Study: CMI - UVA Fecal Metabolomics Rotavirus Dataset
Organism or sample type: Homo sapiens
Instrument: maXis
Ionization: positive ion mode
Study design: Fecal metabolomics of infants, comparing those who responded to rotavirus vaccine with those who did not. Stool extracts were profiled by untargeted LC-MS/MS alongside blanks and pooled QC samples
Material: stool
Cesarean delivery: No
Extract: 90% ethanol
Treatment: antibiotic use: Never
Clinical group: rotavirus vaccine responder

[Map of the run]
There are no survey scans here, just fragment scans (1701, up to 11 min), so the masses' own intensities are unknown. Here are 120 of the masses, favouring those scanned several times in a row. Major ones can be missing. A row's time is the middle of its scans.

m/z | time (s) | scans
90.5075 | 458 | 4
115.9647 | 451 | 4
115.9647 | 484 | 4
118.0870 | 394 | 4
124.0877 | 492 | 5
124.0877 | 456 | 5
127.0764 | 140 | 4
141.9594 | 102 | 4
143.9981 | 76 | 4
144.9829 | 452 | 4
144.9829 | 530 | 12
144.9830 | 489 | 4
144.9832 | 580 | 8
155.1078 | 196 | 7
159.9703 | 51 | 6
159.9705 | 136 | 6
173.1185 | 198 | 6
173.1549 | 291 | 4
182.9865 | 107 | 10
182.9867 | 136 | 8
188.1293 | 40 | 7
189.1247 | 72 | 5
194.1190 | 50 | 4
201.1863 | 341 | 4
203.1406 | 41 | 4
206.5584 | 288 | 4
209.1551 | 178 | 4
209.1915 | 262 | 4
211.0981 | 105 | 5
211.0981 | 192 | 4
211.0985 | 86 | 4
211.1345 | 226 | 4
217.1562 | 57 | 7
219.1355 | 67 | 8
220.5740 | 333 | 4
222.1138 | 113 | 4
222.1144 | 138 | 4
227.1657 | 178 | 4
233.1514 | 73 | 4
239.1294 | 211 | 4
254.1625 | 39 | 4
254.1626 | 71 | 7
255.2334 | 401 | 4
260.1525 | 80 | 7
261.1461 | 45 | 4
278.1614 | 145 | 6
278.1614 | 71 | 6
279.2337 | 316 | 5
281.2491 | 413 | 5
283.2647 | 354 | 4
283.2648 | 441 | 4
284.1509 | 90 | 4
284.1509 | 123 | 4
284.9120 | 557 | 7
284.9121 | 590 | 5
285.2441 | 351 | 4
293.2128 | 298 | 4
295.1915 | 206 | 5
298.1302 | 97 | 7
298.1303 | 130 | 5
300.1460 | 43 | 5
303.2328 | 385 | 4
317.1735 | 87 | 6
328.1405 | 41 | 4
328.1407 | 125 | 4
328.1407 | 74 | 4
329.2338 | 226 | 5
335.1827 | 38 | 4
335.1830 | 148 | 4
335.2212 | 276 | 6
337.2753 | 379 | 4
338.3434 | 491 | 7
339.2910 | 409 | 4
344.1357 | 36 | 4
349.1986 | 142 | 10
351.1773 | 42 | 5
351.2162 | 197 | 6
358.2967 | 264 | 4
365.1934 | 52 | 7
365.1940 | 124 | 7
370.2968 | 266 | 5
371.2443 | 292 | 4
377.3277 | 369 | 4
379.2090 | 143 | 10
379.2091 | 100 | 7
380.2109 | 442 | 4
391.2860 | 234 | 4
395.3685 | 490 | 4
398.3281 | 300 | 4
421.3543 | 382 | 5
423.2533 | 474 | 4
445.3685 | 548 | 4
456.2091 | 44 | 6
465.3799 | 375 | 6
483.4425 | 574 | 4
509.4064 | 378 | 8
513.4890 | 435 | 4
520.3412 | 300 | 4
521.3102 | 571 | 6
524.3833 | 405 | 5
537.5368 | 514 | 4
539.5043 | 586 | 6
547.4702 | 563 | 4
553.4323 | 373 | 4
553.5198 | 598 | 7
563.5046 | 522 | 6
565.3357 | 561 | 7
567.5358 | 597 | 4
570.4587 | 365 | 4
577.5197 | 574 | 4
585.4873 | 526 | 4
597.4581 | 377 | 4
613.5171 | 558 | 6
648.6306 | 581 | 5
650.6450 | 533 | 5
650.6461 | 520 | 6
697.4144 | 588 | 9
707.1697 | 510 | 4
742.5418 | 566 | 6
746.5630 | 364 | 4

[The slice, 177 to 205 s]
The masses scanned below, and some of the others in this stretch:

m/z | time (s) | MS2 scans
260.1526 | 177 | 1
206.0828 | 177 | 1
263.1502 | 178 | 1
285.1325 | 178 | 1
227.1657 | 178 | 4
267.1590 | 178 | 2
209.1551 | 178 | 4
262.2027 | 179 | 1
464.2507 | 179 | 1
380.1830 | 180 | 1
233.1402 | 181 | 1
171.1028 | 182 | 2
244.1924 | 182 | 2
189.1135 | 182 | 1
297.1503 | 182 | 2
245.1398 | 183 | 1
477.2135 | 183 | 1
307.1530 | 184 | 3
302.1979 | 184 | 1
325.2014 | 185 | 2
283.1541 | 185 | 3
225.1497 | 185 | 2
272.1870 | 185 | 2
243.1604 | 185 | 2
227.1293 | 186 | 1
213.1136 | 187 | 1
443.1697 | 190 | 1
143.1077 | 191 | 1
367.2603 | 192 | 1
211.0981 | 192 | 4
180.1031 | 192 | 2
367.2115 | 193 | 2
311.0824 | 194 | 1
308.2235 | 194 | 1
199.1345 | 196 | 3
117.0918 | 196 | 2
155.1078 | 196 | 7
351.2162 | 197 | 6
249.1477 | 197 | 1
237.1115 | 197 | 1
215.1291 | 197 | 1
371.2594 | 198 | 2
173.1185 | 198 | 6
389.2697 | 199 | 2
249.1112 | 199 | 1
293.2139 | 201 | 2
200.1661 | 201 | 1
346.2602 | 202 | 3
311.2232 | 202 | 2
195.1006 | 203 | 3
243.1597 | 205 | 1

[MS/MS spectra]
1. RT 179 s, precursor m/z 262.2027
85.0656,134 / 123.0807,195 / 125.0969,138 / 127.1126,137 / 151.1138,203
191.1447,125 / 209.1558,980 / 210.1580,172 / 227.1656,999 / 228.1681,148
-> C13H28NO4+; most likely C13H24O4 as [M+NH4]+. No structure assigned.
Structure candidates for C13H24O4 [M+NH4]+, most likely first:
  CC(=O)CCC(O)C1(C)CCC(C(C)(C)O)O1: 0.11
  other: 0.89
Assigned peaks:
  85.0656: C5H9O+ (loss of C8H19NO3)
  123.0807: C8H11O+
  125.0969: C8H13O+
  127.1126: C8H15O+ (loss of C5H13NO3)
  191.1447: C13H19O+
  209.1558: C13H21O2+ (loss of 2 H2O + NH3)
  227.1656: C13H23O3+ (loss of H2O + NH3)

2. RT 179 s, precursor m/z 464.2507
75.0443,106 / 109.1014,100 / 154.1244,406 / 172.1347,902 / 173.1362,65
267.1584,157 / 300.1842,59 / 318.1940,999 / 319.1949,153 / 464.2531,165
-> Losses from the precursor: C6H10O4 to 318.1940. Low-mass fragments fit 172.1347 C9H18NO2+, 154.1244 C9H16NO+, 109.1014 C8H13+, 75.0443 C3H7O2+. No confident formula. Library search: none.

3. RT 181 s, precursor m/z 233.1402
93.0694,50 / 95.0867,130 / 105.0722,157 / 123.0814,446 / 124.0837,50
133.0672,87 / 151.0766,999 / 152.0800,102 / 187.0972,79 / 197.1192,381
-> C11H21O5+; most likely C11H20O5 as [M+H]+. No structure assigned.
Assigned peaks:
  95.0867: C7H11+ (loss of C4H10O5)
  123.0814: C8H11O+
  151.0766: C9H11O2+
  187.0972: C9H15O4+ (loss of C2H6O)
  197.1192: C11H17O3+ (loss of 2 H2O)

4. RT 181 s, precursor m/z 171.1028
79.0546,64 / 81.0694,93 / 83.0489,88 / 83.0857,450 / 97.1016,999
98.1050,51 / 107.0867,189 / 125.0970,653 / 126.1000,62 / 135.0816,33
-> Ion formula C9H15O3+; adduct and structure open.
Assigned peaks:
  79.0546: C6H7+ (loss of C3H8O3)
  81.0694: C6H9+ (loss of C3H6O3)
  83.0489: C5H7O+ (loss of C4H8O2)
  83.0857: C6H11+ (loss of C3H4O3)
  97.1016: C7H13+ (loss of C2H2O3)
  107.0867: C8H11+ (loss of CH2O2 + H2O)
  125.0970: C8H13O+ (loss of CH2O2)

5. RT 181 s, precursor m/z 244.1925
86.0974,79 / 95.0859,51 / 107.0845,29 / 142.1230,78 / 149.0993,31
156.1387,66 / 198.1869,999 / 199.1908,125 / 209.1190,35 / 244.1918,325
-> C13H26NO3+; most likely C13H25NO3 as [M+H]+. No structure assigned.
Assigned peaks:
  86.0974: C5H12N+ (loss of C8H14O3)
  95.0859: C7H11+ (loss of C6H15NO3)
  142.1230: C8H16NO+ (loss of C5H10O2)
  156.1387: C9H18NO+ (loss of C4H8O2)
  198.1869: C12H24NO+ (loss of CH2O2)
  244.1918: C13H26NO3+ precursor

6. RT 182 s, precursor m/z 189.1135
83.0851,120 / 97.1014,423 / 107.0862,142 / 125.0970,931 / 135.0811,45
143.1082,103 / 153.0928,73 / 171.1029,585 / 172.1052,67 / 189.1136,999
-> [M+H]+ of Azelaic acid (C9H16O4); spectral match. O=C(O)CCCCCCCC(=O)O Shorthand FA 9:1;O2. Belongs to Lipids and lipid-like molecules > Fatty Acyls.
Assigned peaks:
  83.0851: C6H11+ (loss of C3H6O4)
  97.1014: C7H13+ (loss of C2H4O4)
  107.0862: C8H11+
  125.0970: C8H13O+ (loss of CH2O2 + H2O)
  135.0811: C9H11O+ (loss of 3 H2O)
  143.1082: C8H15O2+ (loss of CH2O2)
  153.0928: C9H13O2+ (loss of 2 H2O)
  171.1029: C9H15O3+ (loss of H2O)
  189.1136: C9H17O4+ precursor

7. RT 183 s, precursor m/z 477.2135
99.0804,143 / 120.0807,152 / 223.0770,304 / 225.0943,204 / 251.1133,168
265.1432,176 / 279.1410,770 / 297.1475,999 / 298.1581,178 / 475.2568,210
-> Low-mass fragments fit 120.0807 C8H10N+. Commonly read as 120.0807 (phenylalanine immonium), though other structures fit. No confident formula. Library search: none.

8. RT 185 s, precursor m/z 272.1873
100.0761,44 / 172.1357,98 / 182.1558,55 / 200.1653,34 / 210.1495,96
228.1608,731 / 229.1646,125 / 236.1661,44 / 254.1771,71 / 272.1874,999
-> Tentative composition C14H26NO4+.
Assigned peaks:
  100.0761: C5H10NO+ (loss of C9H16O3)
  182.1558: C11H20NO+ (loss of C3H6O3)
  200.1653: C11H22NO2+ (loss of C3H4O2)
  210.1495: C12H20NO2+ (loss of C2H6O2)
  228.1608: C12H22NO3+ (loss of C2H4O)
  236.1661: C14H22NO2+ (loss of 2 H2O)
  254.1771: C14H24NO3+ (loss of H2O)
  272.1874: C14H26NO4+ precursor

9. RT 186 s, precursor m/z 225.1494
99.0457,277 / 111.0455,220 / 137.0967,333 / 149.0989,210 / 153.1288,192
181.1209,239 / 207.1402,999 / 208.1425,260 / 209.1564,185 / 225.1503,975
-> Ion formula C13H21O3+; adduct and structure open.
Assigned peaks:
  111.0455: C6H7O2+ (loss of C7H14O)
  137.0967: C9H13O+ (loss of C4H8O2)
  153.1288: C10H17O+ (loss of C3H4O2)
  207.1402: C13H19O2+ (loss of H2O)
  225.1503: C13H21O3+ precursor

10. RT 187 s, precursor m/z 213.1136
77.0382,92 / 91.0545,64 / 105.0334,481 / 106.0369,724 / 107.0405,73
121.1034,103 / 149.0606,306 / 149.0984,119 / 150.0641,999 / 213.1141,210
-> Ion formula C11H17O4+; adduct and structure open. A better scan would help confirm this. Much of the strong signal is not assigned to this ion.

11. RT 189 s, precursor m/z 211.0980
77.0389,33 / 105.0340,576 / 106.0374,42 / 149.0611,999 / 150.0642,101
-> [M+H]+ of C11H14O4, probably 2-(2-Hydroxyethoxy)ethyl benzoate, O=C(OCCOCCO)c1ccccc1. Likely class: Benzene and substituted derivatives.
Structure candidates for C11H14O4 [M+H]+, most likely first:
  2-(2-Hydroxyethoxy)ethyl benzoate, O=C(OCCOCCO)c1ccccc1: 0.76
  other: 0.24
Assigned peaks:
  105.0340: C7H5O+ benzoyl
  149.0611: C9H9O2+ (*CCOC(=O)c1ccccc1)

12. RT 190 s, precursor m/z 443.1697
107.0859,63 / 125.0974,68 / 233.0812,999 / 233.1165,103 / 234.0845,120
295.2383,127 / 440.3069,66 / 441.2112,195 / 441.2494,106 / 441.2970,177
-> Appears at about the same time as scan 11, and together they fit one molecule, C11H14O4, as [M+H]+ there and [2M+Na]+ here. So this ion is probably C22H28NaO8+.
Assigned peaks:
  107.0859: C8H11+
  125.0974: C8H13O+
  233.0812: C13H13O4+
  233.1165: C12H18NaO3+

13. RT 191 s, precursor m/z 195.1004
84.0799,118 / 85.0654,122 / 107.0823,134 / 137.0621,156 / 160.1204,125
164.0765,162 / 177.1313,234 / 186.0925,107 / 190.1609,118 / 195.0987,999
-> Low-mass fragments fit 85.0654 C5H9O+. No confident formula. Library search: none.

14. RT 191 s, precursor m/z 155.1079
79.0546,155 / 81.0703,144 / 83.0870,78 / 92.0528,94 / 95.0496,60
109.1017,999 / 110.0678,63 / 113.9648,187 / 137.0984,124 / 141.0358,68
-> Ion formula C9H15O2+; adduct and structure open.
Structure candidates for C9H14O2 [M+H]+, most likely first:
  CC1=C(O)C(=O)CC(C)(C)C1: 0.07
  4,4,5-trimethyl-2,3-dihydropyran-2-carbaldehyde, CC1=COC(C=O)CC1(C)C: 0.03
  other: 0.90
Assigned peaks:
  79.0546: C6H7+ (loss of C3H8O2)
  81.0703: C6H9+ (loss of C3H6O2)
  83.0870: C6H11+ (loss of C3H4O2)
  95.0496: C6H7O+ (loss of C3H8O)
  109.1017: C8H13+ (loss of CH2O2)

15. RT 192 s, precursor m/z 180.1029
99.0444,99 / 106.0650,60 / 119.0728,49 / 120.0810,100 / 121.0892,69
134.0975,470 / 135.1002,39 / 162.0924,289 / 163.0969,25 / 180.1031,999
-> C10H14NO2+; most likely C10H13NO2 as [M+H]+. No structure assigned.
Assigned peaks:
  99.0444: C5H7O2+ (loss of C5H7N)
  106.0650: C7H8N+ (loss of C3H6O2)
  119.0728: C8H9N+•
  120.0810: C8H10N+ (loss of C2H4O2)
  121.0892: C8H11N+•
  134.0975: C9H12N+ (loss of CH2O2)
  162.0924: C10H12NO+ (loss of H2O)
  180.1031: C10H14NO2+ precursor

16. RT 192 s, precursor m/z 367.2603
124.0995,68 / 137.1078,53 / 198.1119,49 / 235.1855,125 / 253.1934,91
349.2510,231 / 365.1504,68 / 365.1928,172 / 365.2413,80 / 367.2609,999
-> Tentative composition C20H35N2O4+.

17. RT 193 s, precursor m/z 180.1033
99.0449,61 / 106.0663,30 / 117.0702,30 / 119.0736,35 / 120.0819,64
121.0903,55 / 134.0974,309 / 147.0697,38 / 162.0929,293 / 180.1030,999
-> C10H14NO2+; most likely C10H13NO2 as [M+H]+. No structure assigned.
Assigned peaks:
  99.0449: C5H7O2+ (loss of C5H7N)
  106.0663: C7H8N+ (loss of C3H6O2)
  117.0702: C9H9+ (loss of CH5NO2)
  119.0736: C8H9N+•
  120.0819: C8H10N+ (loss of C2H4O2)
  121.0903: C8H11N+•
  134.0974: C9H12N+ (loss of CH2O2)
  147.0697: C9H9NO+•
  162.0929: C10H12NO+ (loss of H2O)
  180.1030: C10H14NO2+ precursor

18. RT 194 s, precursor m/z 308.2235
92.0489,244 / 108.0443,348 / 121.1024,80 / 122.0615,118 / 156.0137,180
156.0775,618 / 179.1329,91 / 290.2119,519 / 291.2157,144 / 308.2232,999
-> C18H30NO3+; most likely C18H29NO3 as [M+H]+. No structure assigned.

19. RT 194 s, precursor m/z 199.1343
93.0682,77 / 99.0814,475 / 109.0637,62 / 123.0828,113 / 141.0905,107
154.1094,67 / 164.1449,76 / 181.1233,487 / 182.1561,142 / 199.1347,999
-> Ion formula C11H19O3+; adduct and structure open.
Structure candidates for C11H18O3 [M+H]+, most likely first:
  5-hydroxy-3,4-dimethyl-5-pentylfuran-2-one, CCCCCC1(O)OC(=O)C(C)=C1C: 0.20
  3-hexylidene-4-hydroxy-5-methyloxolan-2-one, CCCCCC=C1C(=O)OC(C)C1O: 0.07
  2,3-dihydrofuran-5-yl-(2-methyloxan-2-yl)methanol, CC1(C(O)C2=CCCO2)CCCCO1: 0.06
  other: 0.67
Assigned peaks:
  99.0814: C6H11O+ (loss of C5H8O2)
  181.1233: C11H17O2+ (loss of H2O)
  199.1347: C11H19O3+ precursor

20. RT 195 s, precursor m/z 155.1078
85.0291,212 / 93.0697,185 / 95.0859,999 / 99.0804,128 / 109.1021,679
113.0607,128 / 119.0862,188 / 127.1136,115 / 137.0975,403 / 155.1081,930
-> Ion formula C9H15O2+; adduct and structure open.
Assigned peaks:
  85.0291: C4H5O2+ (loss of C5H10)
  93.0697: C7H9+ (loss of C2H6O2)
  95.0859: C7H11+ (loss of C2H4O2)
  99.0804: C6H11O+ (loss of C3H4O)
  109.1021: C8H13+ (loss of CH2O2)
  113.0607: C6H9O2+ (loss of C3H6)
  119.0862: C9H11+ (loss of 2 H2O)
  137.0975: C9H13O+ (loss of H2O)
  155.1081: C9H15O2+ precursor

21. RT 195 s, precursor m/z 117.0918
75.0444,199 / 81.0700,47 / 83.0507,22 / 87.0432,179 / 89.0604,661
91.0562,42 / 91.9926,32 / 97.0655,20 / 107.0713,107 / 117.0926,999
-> C6H13O2+; most likely C6H12O2 as [M+H]+. No structure assigned. Likely class: Fatty Acyls.
Structure candidates for C6H12O2 [M+H]+, most likely first:
  hexanoate, CCCCCC(=O)O: 0.37
  4-Methylvaleric acid, CC(C)CCC(=O)O: 0.07
  2-Methylvaleric Acid, CCCC(C)C(=O)O: 0.04
  2,2-dimethylbutyric acid, CCC(C)(C)C(=O)O: 0.03
  2-ethylbutyric acid, CCC(CC)C(=O)O: 0.03
  other: 0.46
Assigned peaks:
  75.0444: C3H7O2+ (loss of C3H6)
  81.0700: C6H9+ (loss of 2 H2O)
  89.0604: C4H9O2+ (loss of C2H4)
  117.0926: C6H13O2+ precursor

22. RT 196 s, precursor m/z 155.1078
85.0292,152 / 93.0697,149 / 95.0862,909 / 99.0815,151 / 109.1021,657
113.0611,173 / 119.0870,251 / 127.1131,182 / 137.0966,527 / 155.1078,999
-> Ion formula C9H15O2+; adduct and structure open.
Assigned peaks:
  85.0292: C4H5O2+ (loss of C5H10)
  93.0697: C7H9+ (loss of C2H6O2)
  95.0862: C7H11+ (loss of C2H4O2)
  99.0815: C6H11O+ (loss of C3H4O)
  109.1021: C8H13+ (loss of CH2O2)
  113.0611: C6H9O2+ (loss of C3H6)
  119.0870: C9H11+ (loss of 2 H2O)
  127.1131: C8H15O+ (loss of CO)
  137.0966: C9H13O+ (loss of H2O)
  155.1078: C9H15O2+ precursor

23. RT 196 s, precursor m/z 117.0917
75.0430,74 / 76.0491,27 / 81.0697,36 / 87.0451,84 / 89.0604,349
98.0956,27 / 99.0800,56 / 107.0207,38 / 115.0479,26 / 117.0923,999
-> C6H13O2+; most likely C6H12O2 as [M+H]+. No structure assigned. A better scan would help confirm this.
Structure candidates for C6H12O2 [M+H]+, most likely first:
  2-Methylvaleric Acid, CCCC(C)C(=O)O: 0.14
  2-ethylbutyric acid, CCC(CC)C(=O)O: 0.12
  hexanoate, CCCCCC(=O)O: 0.10
  2,2-dimethylbutyric acid, CCC(C)(C)C(=O)O: 0.09
  Butyl acetate, CCCCOC(C)=O: 0.08
  other: 0.47
Assigned peaks:
  81.0697: C6H9+ (loss of 2 H2O)
  87.0451: C4H7O2+ (loss of C2H6)
  89.0604: C4H9O2+ (loss of C2H4)
  117.0923: C6H13O2+ precursor

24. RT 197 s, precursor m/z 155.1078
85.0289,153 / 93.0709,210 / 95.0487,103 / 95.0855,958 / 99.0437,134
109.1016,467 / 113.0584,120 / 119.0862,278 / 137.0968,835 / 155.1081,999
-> Ion formula C9H15O2+; adduct and structure open.
Assigned peaks:
  85.0289: C4H5O2+ (loss of C5H10)
  93.0709: C7H9+ (loss of C2H6O2)
  95.0855: C7H11+ (loss of C2H4O2)
  99.0437: C5H7O2+ (loss of C4H8)
  109.1016: C8H13+ (loss of CH2O2)
  119.0862: C9H11+ (loss of 2 H2O)
  137.0968: C9H13O+ (loss of H2O)
  155.1081: C9H15O2+ precursor

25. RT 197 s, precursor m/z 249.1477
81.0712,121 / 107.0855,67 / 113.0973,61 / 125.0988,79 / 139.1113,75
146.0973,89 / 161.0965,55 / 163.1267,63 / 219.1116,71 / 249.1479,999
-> Tentatively Methyl dihydrojasmonate, CCCCCC1C(=O)CCC1CC(=O)OC (C13H22O3, [M+Na]+).

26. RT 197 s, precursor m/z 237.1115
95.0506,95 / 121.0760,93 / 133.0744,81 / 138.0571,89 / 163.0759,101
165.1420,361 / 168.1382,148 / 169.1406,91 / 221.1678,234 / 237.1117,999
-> Ion formula C11H18NaO4+; adduct and structure open. Another ion of the same compound would help confirm this.

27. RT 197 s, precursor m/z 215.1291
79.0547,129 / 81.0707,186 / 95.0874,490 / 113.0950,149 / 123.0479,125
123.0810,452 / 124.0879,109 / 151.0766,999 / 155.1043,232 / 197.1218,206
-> Ion formula C11H19O4+; adduct and structure open.
Assigned peaks:
  79.0547: C6H7+ (loss of C5H12O4)
  81.0707: C6H9+ (loss of C5H10O4)
  123.0810: C8H11O+ (loss of C3H8O3)
  151.0766: C9H11O2+

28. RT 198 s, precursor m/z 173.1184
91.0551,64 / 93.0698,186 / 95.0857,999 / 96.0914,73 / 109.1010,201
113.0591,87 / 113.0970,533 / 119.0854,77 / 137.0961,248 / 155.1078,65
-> C9H17O3+; most likely C9H16O3 as [M+H]+. No structure assigned.
Assigned peaks:
  91.0551: C7H7+
  93.0698: C7H9+
  95.0857: C7H11+ (loss of C2H6O3)
  109.1010: C8H13+ (loss of CH2O2 + H2O)
  113.0970: C7H13O+ (loss of C2H4O2)
  119.0854: C9H11+ (loss of 3 H2O)
  137.0961: C9H13O+ (loss of 2 H2O)
  155.1078: C9H15O2+ (loss of H2O)

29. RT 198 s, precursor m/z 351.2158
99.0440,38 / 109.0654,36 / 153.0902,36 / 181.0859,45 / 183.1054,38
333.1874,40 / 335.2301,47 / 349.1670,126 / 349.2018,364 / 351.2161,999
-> Tentative composition C18H32NaO5+. A better scan would help confirm this.

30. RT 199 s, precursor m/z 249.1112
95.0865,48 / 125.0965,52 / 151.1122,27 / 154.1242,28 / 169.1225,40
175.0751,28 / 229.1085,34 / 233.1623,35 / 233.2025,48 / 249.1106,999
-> Tentative composition C12H18NaO4+.

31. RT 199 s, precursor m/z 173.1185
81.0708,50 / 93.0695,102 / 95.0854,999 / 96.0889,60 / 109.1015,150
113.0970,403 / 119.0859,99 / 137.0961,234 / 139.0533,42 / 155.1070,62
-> C9H17O3+; most likely C9H16O3 as [M+H]+. No structure assigned.
Assigned peaks:
  81.0708: C6H9+ (loss of C3H8O3)
  93.0695: C7H9+
  95.0854: C7H11+ (loss of C2H6O3)
  109.1015: C8H13+ (loss of CH2O2 + H2O)
  113.0970: C7H13O+ (loss of C2H4O2)
  119.0859: C9H11+ (loss of 3 H2O)
  137.0961: C9H13O+ (loss of 2 H2O)
  155.1070: C9H15O2+ (loss of H2O)

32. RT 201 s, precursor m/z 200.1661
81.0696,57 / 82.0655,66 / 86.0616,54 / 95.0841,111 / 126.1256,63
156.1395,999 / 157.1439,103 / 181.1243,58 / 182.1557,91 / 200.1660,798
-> C11H22NO2+; most likely C11H21NO2 as [M+H]+. No structure assigned.
Assigned peaks:
  81.0696: C6H9+ (loss of C5H13NO2)
  82.0655: C5H8N+ (loss of C6H14O2)
  156.1395: C9H18NO+ (loss of C2H4O)
  182.1557: C11H20NO+ (loss of H2O)
  200.1660: C11H22NO2+ precursor

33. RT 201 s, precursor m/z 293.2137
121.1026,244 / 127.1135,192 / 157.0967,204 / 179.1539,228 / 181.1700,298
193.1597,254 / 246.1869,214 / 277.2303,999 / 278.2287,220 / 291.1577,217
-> Ion formula C18H29O3+; adduct and structure open. A better scan would help confirm this. Much of the strong signal is not assigned to this ion.

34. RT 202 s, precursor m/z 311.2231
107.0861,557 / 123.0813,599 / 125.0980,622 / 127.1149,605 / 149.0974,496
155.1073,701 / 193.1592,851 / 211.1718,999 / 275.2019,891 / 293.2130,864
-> Ion formula C18H31O4+; adduct and structure open. A better scan would help confirm this.
Assigned peaks:
  107.0861: C8H11+
  123.0813: C8H11O+ (loss of C10H20O3)
  149.0974: C10H13O+ (loss of C8H18O3)
  155.1073: C9H15O2+ (loss of C9H16O2)
  193.1592: C13H21O+ (loss of C5H10O3)
  275.2019: C18H27O2+ (loss of 2 H2O)
  293.2130: C18H29O3+ (loss of H2O)

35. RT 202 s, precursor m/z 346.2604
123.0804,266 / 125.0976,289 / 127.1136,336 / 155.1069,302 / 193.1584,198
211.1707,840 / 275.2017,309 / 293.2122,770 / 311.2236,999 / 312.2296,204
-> C18H36NO5+; most likely C18H32O5 as [M+NH4]+. No structure assigned.
Assigned peaks:
  123.0804: C8H11O+
  125.0976: C8H13O+
  155.1069: C9H15O2+ (loss of C9H21NO3)
  211.1707: C13H23O2+ (loss of C5H13NO3)
  275.2017: C18H27O2+
  293.2122: C18H29O3+ (loss of 2 H2O + NH3)
  311.2236: C18H31O4+ (loss of H2O + NH3)

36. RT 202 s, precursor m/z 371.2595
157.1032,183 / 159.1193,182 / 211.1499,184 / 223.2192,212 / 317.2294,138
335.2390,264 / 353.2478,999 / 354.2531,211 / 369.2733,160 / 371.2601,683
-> Ion formula C24H35O3+; adduct and structure open.
Assigned peaks:
  211.1499: C16H19+ (loss of C8H16O3)
  317.2294: C24H29+ (loss of 3 H2O)
  335.2390: C24H31O+ (loss of 2 H2O)
  353.2478: C24H33O2+ (loss of H2O)
  371.2601: C24H35O3+ precursor

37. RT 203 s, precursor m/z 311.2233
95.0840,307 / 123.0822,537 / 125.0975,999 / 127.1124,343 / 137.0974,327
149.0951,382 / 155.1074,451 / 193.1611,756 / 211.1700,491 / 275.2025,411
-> Appears at about the same time as scan 35, and together they fit one molecule, C18H32O5, as [M+NH4]+ there and [M+H-H2O]+ here. The ion is then C18H31O4+.
Assigned peaks:
  123.0822: C8H11O+ (loss of C10H20O3)
  125.0975: C8H13O+ (loss of C10H18O3)
  127.1124: C8H15O+ (loss of C10H16O3)
  137.0974: C9H13O+ (loss of C9H18O3)
  155.1074: C9H15O2+ (loss of C9H16O2)
  211.1700: C13H23O2+ (loss of C5H8O2)
  275.2025: C18H27O2+ (loss of 2 H2O)

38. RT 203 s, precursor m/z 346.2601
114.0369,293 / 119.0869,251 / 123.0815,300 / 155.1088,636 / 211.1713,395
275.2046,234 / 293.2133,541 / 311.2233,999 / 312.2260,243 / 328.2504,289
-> Tentative composition C18H36NO5+.
Assigned peaks:
  119.0869: C9H11+
  123.0815: C8H11O+
  211.1713: C13H23O2+ (loss of C5H13NO3)
  293.2133: C18H29O3+ (loss of 2 H2O + NH3)
  311.2233: C18H31O4+ (loss of H2O + NH3)
  328.2504: C18H34NO4+ (loss of H2O)

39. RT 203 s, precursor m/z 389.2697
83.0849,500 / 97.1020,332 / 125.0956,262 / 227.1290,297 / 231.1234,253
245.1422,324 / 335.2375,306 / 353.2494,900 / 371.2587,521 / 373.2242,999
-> C24H37O4+; most likely C24H36O4 as [M+H]+. No structure assigned.

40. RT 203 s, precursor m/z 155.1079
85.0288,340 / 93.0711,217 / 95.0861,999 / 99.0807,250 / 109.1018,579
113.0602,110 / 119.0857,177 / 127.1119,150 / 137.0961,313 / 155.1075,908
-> Ion formula C9H15O2+; adduct and structure open.
Assigned peaks:
  85.0288: C4H5O2+ (loss of C5H10)
  93.0711: C7H9+ (loss of C2H6O2)
  95.0861: C7H11+ (loss of C2H4O2)
  99.0807: C6H11O+ (loss of C3H4O)
  109.1018: C8H13+ (loss of CH2O2)
  113.0602: C6H9O2+ (loss of C3H6)
  119.0857: C9H11+ (loss of 2 H2O)
  127.1119: C8H15O+ (loss of CO)
  137.0961: C9H13O+ (loss of H2O)
  155.1075: C9H15O2+ precursor

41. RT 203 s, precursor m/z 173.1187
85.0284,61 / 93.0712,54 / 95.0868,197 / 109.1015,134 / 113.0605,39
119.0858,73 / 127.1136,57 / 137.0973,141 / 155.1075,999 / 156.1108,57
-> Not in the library, but it fragments like delta-Decalactone (CCCCCC1CCCC(=O)O1) offset by +1.9793 = +O -CH2. So [M+H]+ of C9H16O3. The formula is firmer than the structure.
Assigned peaks:
  93.0712: C7H9+
  95.0868: C7H11+ (loss of C2H6O3)
  109.1015: C8H13+ (loss of CH2O2 + H2O)
  137.0973: C9H13O+ (loss of 2 H2O)
  155.1075: C9H15O2+ (loss of H2O)

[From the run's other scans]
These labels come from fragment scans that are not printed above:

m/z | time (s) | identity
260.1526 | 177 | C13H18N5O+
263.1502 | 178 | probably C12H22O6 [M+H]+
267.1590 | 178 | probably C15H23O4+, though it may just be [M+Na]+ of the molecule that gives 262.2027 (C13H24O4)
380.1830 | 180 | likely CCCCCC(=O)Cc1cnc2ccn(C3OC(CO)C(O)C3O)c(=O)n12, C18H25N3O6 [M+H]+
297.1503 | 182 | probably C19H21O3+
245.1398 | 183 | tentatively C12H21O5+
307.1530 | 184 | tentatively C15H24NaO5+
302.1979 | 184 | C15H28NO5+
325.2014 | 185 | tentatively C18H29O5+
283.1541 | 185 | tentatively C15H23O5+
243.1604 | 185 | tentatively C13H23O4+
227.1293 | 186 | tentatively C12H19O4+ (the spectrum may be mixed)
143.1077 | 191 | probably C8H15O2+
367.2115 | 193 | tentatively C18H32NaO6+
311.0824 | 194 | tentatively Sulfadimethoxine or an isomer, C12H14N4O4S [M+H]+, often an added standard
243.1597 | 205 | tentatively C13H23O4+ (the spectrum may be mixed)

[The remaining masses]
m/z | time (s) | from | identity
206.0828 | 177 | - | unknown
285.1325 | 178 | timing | probably [M+Na]+ of the molecule that gives 263.1502 (C12H22O6)
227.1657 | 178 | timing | probably [M+H-H2O]+ of the molecule that gives 262.2027 (C13H24O4)
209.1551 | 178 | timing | probably [M+H-2H2O]+ of the molecule that gives 262.2027 (C13H24O4)
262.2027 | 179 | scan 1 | probably C13H24O4 [M+NH4]+
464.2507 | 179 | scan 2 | unknown
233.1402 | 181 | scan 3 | probably C11H20O5 [M+H]+
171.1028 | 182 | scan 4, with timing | probably [M+H-H2O]+ of the molecule that gives 189.1135 (putatively Azelaic acid)
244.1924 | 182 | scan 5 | probably C13H25NO3 [M+H]+
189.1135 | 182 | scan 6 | putatively Azelaic acid, C9H16O4 [M+H]+
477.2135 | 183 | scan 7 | unknown
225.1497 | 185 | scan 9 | C13H21O3+
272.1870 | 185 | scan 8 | tentatively C14H26NO4+
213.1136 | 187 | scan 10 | probably C11H17O4+ (the spectrum may be mixed)
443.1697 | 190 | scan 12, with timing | probably [2M+Na]+ of the molecule that gives 211.0981 (likely 2-(2-Hydroxyethoxy)ethyl benzoate), usually a lab contaminant
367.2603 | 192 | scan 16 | tentatively C20H35N2O4+
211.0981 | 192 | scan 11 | likely 2-(2-Hydroxyethoxy)ethyl benzoate, C11H14O4 [M+H]+, usually a lab contaminant
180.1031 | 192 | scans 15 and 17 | probably C10H13NO2 [M+H]+
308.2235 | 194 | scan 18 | probably C18H29NO3 [M+H]+
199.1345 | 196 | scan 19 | C11H19O3+
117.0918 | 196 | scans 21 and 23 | probably C6H12O2 [M+H]+
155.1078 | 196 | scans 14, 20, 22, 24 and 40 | C9H15O2+
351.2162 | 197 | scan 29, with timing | probably [M+Na]+ of the molecule that gives 346.2602 (C18H32O5)
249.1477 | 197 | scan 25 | tentatively Methyl dihydrojasmonate, C13H22O3 [M+Na]+
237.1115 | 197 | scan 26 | probably C11H18NaO4+
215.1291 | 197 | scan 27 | C11H19O4+
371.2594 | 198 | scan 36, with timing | probably [M+H-H2O]+ of the molecule that gives 389.2697 (C24H36O4)
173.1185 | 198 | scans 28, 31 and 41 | probably C9H16O3 [M+H]+
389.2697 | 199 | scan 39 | probably C24H36O4 [M+H]+
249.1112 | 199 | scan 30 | tentatively C12H18NaO4+
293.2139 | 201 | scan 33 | probably C18H29O3+ (the spectrum may be mixed)
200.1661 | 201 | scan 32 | probably C11H21NO2 [M+H]+
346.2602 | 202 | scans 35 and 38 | probably C18H32O5 [M+NH4]+
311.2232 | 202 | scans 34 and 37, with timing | probably [M+H-H2O]+ of the molecule that gives 346.2602 (C18H32O5)
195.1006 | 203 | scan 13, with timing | probably [M+Na]+ of the molecule that gives 173.1185 (C9H16O3)

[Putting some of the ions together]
- At 178 s, 2 masses probably come from one molecule, C12H22O6: 263.1502 [M+H]+ and 285.1325 [M+Na]+.
- At 179 s, 3 masses probably come from one molecule, C13H24O4: 262.2027 [M+NH4]+, 227.1657 [M+H-H2O]+ and 209.1551 [M+H-2H2O]+.
- At 182 s, 2 masses probably come from one molecule, putatively Azelaic acid (C9H16O4): 189.1135 [M+H]+ and 171.1028 [M+H-H2O]+.
- At 192 s, 2 masses probably come from one molecule, likely 2-(2-Hydroxyethoxy)ethyl benzoate (C11H14O4), usually a lab contaminant: 211.0981 [M+H]+ and 443.1697 [2M+Na]+.
- At 198 s, 2 masses probably come from one molecule, C9H16O3: 173.1185 [M+H]+ and 195.1006 [M+Na]+.
- At 199 s, 2 masses probably come from one molecule, C24H36O4: 389.2697 [M+H]+ and 371.2594 [M+H-H2O]+.
- At 202 s, 3 masses probably come from one molecule, C18H32O5: 346.2602 [M+NH4]+, 351.2162 [M+Na]+ and 311.2232 [M+H-H2O]+.